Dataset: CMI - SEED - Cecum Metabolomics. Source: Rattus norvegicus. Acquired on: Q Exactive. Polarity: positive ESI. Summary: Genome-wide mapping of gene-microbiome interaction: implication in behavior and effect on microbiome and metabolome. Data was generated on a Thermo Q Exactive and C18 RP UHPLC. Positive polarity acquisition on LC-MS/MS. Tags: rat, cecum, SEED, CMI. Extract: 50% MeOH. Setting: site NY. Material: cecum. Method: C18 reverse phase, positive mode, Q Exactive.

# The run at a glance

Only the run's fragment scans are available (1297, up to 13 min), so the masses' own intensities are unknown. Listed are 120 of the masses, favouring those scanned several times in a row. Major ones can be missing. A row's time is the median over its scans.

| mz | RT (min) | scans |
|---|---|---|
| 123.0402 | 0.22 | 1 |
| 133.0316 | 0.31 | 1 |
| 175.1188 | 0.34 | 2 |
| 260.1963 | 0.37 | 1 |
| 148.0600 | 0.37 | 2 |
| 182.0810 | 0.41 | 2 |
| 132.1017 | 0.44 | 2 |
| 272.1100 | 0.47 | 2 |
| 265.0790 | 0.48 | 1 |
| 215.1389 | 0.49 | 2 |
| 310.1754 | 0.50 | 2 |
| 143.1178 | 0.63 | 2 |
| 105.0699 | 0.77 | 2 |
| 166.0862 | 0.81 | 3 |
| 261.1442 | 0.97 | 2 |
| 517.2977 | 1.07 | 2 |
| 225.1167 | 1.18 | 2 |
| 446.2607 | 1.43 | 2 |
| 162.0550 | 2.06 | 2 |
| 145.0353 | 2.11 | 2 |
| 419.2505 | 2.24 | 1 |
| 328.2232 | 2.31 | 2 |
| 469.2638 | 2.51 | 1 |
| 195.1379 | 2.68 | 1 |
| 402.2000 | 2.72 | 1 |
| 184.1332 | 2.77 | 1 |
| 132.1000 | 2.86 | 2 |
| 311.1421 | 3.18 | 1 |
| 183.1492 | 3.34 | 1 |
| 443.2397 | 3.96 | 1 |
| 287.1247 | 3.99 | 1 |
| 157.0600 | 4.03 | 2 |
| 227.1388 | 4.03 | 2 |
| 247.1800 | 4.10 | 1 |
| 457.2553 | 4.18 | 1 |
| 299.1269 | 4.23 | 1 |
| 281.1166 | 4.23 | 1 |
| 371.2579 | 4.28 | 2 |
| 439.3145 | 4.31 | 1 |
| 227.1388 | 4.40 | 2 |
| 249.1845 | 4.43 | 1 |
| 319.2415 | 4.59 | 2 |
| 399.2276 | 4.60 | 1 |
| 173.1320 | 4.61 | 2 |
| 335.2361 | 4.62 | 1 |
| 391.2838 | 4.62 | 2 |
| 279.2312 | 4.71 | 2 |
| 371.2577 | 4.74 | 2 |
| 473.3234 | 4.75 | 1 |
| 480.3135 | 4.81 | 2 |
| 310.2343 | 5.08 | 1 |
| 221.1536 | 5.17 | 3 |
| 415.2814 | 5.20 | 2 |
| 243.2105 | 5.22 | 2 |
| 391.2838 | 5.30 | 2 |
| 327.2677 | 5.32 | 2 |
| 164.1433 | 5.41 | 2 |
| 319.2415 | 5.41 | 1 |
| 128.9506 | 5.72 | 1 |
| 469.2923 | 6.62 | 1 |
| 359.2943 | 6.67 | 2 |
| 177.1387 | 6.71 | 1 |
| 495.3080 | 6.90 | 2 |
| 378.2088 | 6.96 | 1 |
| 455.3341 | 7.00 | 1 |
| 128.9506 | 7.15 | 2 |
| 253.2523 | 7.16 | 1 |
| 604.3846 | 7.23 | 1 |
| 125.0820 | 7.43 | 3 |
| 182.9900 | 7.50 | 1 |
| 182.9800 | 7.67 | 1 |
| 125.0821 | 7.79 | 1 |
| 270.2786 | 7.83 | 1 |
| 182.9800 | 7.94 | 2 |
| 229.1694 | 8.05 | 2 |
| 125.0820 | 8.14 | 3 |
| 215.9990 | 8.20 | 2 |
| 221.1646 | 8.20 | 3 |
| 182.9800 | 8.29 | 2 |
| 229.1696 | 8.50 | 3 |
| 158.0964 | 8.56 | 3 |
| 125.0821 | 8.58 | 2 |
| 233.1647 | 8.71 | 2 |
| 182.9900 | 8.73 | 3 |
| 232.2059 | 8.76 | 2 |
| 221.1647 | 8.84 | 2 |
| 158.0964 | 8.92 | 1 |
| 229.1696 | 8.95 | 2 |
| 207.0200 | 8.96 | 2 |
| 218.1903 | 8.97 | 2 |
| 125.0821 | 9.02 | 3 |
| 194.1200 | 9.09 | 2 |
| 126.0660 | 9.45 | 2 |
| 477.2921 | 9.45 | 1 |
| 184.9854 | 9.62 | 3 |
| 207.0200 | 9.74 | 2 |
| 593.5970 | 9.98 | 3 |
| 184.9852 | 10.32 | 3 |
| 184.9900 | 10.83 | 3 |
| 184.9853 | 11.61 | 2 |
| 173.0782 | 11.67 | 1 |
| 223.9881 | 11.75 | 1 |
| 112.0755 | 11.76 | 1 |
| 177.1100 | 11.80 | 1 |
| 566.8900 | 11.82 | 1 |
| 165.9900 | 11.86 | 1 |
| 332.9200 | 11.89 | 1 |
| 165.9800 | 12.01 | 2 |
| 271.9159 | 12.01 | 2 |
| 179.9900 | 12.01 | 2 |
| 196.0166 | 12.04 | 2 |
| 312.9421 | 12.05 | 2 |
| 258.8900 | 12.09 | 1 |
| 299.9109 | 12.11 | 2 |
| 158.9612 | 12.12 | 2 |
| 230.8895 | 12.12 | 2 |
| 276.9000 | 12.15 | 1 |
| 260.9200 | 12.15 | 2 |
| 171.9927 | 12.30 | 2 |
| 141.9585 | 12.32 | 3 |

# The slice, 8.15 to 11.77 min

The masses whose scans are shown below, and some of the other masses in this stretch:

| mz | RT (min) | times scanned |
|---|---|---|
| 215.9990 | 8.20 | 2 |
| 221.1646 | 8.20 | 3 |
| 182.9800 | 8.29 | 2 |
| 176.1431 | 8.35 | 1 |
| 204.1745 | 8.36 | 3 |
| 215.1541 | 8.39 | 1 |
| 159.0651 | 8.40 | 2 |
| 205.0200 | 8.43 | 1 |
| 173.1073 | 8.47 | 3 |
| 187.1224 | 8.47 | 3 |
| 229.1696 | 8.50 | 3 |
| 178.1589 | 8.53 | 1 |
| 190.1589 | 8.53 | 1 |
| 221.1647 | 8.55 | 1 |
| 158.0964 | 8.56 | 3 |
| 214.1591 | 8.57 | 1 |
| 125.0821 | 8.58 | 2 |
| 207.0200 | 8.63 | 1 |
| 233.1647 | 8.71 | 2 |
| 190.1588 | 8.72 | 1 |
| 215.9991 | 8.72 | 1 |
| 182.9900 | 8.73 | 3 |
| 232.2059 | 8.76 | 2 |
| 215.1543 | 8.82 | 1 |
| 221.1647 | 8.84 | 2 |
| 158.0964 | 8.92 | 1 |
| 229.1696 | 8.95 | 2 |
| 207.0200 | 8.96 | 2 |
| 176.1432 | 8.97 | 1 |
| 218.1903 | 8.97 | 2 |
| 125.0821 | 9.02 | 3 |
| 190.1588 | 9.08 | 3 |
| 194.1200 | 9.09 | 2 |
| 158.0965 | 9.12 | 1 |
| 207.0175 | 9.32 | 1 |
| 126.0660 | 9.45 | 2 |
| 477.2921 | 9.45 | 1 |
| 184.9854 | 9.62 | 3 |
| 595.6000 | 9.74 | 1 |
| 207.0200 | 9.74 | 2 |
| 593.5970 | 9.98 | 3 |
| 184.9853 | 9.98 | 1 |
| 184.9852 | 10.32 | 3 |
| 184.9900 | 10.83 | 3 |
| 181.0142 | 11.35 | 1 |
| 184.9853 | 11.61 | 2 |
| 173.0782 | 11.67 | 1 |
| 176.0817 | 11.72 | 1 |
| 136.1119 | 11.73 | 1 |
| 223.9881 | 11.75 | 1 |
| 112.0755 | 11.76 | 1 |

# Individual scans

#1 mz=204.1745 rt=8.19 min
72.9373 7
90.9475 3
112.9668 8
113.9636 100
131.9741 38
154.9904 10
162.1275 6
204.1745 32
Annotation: Tentative composition C14H22N+. The call may need more than this one scan. Much of the strong signal is not assigned to this ion.

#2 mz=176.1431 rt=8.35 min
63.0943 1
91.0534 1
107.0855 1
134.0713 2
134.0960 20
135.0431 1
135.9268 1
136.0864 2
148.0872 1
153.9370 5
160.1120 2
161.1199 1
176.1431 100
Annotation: The ion is C12H18N+. Confidence 1.00.
Fragment ions:
- 91.0534 C7H7+ (loss of C5H11N)
- 107.0855 C8H11+ (loss of C4H7N)
- 134.0960 C9H12N+ (loss of C3H6)
- 160.1120 C11H14N+ (loss of CH4)
- 176.1431 C12H18N+ precursor

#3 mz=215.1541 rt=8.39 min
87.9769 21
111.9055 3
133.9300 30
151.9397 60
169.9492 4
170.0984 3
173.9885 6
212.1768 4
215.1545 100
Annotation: Likely inorganic or metal-containing ion. Confidence 0.80.

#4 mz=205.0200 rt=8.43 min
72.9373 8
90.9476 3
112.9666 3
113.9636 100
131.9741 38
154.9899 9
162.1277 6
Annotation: Likely inorganic or metal-containing ion. Confidence 0.80.

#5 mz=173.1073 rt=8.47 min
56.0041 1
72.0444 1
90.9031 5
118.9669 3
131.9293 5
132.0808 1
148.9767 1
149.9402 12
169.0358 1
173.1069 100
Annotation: Likely inorganic or metal-containing ion. Confidence 0.80.

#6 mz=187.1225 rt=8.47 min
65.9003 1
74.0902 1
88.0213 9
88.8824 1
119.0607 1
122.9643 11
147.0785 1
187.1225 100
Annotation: Precursor loses C5H8 to 119.0607. Fragments with one fitting formula: 119.0607 C7H7N2+.

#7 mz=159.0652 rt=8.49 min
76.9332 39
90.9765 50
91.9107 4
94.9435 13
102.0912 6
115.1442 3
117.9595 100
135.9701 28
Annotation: Likely inorganic or metal-containing ion. Confidence 0.80.

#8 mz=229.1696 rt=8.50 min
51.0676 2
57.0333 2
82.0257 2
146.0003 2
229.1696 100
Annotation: Tentative composition C15H21N2+. This scan alone may not settle the call.

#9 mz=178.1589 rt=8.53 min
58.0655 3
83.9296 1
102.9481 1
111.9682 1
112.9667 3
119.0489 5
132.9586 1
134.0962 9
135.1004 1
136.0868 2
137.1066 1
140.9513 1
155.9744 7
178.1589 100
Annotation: Tentative composition C12H20N+.

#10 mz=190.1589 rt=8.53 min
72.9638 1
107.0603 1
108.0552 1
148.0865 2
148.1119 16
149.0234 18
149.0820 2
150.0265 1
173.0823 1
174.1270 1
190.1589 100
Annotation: The ion is C13H20N+.

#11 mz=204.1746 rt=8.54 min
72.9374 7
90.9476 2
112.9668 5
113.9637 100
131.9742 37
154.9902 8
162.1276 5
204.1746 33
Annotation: Tentative composition C14H22N+. The call may need more than this one scan. Much of the strong signal is not assigned to this ion.

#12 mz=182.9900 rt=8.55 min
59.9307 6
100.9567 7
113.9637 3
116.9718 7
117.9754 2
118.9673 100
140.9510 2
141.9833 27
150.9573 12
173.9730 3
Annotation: Likely inorganic or metal-containing ion. Confidence 0.80.

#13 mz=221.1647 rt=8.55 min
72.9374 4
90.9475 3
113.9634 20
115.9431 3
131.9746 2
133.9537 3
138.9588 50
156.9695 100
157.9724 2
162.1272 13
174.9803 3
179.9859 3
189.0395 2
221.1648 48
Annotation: Likely inorganic or metal-containing ion. Confidence 0.80.

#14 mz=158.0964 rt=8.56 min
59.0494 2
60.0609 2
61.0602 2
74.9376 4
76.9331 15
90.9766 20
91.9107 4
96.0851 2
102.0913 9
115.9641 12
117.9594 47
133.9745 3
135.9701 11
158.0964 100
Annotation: Likely inorganic or metal-containing ion. Confidence 0.80.

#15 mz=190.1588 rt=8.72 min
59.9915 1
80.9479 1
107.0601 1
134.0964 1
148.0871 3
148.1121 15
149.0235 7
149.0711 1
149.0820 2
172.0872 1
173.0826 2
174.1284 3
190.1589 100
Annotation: The ion is C13H20N+. Confidence 1.00.
Fragment ions:
- 134.0964 C9H12N+ (loss of C4H8)
- 148.1121 C10H14N+ (loss of C3H6)
- 174.1284 C12H16N+ (loss of CH4)
- 190.1589 C13H20N+ precursor
Structure candidates for C13H19N [M+H]+, most likely first:
- 3,3-dimethyl-6-propan-2-yl-1,2-dihydroindole, CC(C)c1ccc2c(c1)NCC2(C)C (0.04)
- 2-methyl-8-propan-2-yl-1,2,3,4-tetrahydroquinoline, CC1CCc2cccc(C(C)C)c2N1 (0.04)
- 3,3-dimethyl-7-propan-2-yl-1,2-dihydroindole, CC(C)c1cccc2c1NCC2(C)C (0.04)
- none of these (0.88)

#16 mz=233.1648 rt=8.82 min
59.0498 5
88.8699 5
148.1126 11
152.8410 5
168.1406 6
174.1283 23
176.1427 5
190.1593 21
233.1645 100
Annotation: The ion is C14H21N2O+. Confidence 0.97.
Fragment ions:
- 59.0498 C3H7O+ (loss of C11H14N2)
- 148.1126 C10H14N+ (loss of C4H7NO)
- 174.1283 C12H16N+ (loss of C2H5NO)
- 176.1427 C12H18N+ (loss of C2H3NO)
- 190.1593 C13H20N+ (loss of HNCO)
- 233.1645 C14H21N2O+ precursor

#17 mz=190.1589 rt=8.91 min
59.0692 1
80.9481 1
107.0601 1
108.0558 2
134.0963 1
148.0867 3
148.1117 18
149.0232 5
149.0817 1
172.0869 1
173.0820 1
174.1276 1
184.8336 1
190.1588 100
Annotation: The ion is C13H20N+. Confidence 1.00.
Fragment ions:
- 134.0963 C9H12N+ (loss of C4H8)
- 148.1117 C10H14N+ (loss of C3H6)
- 174.1276 C12H16N+ (loss of CH4)
- 190.1588 C13H20N+ precursor
Structure candidates for C13H19N [M+H]+, most likely first:
- 3,3-dimethyl-6-propan-2-yl-1,2-dihydroindole, CC(C)c1ccc2c(c1)NCC2(C)C (0.04)
- 2-methyl-8-propan-2-yl-1,2,3,4-tetrahydroquinoline, CC1CCc2cccc(C(C)C)c2N1 (0.04)
- 3,3-dimethyl-7-propan-2-yl-1,2-dihydroindole, CC(C)c1cccc2c1NCC2(C)C (0.04)
- none of these (0.88)

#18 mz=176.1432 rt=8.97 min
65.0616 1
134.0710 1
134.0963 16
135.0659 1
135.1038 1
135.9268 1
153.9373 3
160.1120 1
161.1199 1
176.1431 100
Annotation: The ion is C12H18N+. Confidence 1.00.
Fragment ions:
- 134.0963 C9H12N+ (loss of C3H6)
- 160.1120 C11H14N+ (loss of CH4)
- 176.1431 C12H18N+ precursor

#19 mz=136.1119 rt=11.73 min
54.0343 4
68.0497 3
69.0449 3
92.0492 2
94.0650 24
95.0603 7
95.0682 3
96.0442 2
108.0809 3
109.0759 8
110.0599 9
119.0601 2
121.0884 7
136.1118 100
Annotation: The ion is C9H14N+. Confidence 1.00.
Fragment ions:
- 54.0343 C3H4N+ (loss of C6H10)
- 68.0497 C4H6N+ (loss of C5H8)
- 92.0492 C6H6N+ (loss of C3H8)
- 94.0650 C6H8N+ (loss of C3H6)
- 108.0809 C7H10N+ (loss of C2H4)
- 121.0884 C8H11N+•
- 136.1118 C9H14N+ precursor

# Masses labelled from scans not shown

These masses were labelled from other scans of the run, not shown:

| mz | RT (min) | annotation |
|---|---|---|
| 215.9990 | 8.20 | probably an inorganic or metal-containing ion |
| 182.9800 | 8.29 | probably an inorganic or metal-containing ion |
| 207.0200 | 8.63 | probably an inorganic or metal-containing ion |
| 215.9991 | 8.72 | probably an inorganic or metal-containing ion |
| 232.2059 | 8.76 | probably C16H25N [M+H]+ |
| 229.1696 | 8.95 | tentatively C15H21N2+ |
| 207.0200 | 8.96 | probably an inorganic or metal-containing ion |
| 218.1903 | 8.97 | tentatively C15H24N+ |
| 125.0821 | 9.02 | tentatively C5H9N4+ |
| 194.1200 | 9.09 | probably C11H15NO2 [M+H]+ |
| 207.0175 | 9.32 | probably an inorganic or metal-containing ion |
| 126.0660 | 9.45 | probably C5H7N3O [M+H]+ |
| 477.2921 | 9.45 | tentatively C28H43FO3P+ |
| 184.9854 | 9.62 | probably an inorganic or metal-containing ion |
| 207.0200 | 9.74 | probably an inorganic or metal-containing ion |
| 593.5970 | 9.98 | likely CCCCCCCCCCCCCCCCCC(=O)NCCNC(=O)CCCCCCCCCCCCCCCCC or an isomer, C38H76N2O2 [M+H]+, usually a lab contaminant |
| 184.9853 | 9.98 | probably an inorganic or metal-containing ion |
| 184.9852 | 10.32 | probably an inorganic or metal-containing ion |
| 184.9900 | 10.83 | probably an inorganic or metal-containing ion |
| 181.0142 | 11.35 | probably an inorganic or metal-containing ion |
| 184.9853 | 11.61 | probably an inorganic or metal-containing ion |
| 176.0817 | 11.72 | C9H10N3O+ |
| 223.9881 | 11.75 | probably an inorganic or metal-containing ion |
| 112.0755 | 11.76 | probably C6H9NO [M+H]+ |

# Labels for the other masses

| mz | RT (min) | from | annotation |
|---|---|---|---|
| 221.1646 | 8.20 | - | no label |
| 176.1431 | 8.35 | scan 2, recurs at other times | C12H18N+ (perhaps background, or a peak's tail) |
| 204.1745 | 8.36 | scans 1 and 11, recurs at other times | tentatively C14H22N+ (the spectrum may be mixed) (perhaps background, or a peak's tail) |
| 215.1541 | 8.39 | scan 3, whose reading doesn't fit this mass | no label |
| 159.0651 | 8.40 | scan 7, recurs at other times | probably an inorganic or metal-containing ion (perhaps background, or a peak's tail) |
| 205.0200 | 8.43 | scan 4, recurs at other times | probably an inorganic or metal-containing ion (perhaps background, or a peak's tail) |
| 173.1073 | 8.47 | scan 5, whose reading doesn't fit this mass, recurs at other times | no label (perhaps background, or a peak's tail) |
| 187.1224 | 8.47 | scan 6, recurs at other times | no label (perhaps background, or a peak's tail) |
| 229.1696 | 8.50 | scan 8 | tentatively C15H21N2+ |
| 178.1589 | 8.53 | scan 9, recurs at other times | tentatively C12H20N+ (perhaps background, or a peak's tail) |
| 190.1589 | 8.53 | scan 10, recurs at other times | probably C13H20N+ (perhaps background, or a peak's tail) |
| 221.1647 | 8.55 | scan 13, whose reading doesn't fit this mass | no label |
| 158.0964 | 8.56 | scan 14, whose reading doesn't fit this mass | no label |
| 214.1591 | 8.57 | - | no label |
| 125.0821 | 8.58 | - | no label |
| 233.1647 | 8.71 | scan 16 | C14H21N2O+ |
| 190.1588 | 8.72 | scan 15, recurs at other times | C13H20N+ (perhaps background, or a peak's tail) |
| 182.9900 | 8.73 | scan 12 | probably an inorganic or metal-containing ion |
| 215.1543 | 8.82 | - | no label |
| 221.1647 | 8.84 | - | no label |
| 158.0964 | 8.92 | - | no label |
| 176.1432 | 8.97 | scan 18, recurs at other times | C12H18N+ (perhaps background, or a peak's tail) |
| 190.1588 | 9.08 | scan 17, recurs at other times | C13H20N+ (perhaps background, or a peak's tail) |
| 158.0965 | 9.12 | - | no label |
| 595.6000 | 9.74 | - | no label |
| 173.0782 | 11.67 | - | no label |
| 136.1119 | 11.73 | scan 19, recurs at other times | C9H14N+ (perhaps background, or a peak's tail) |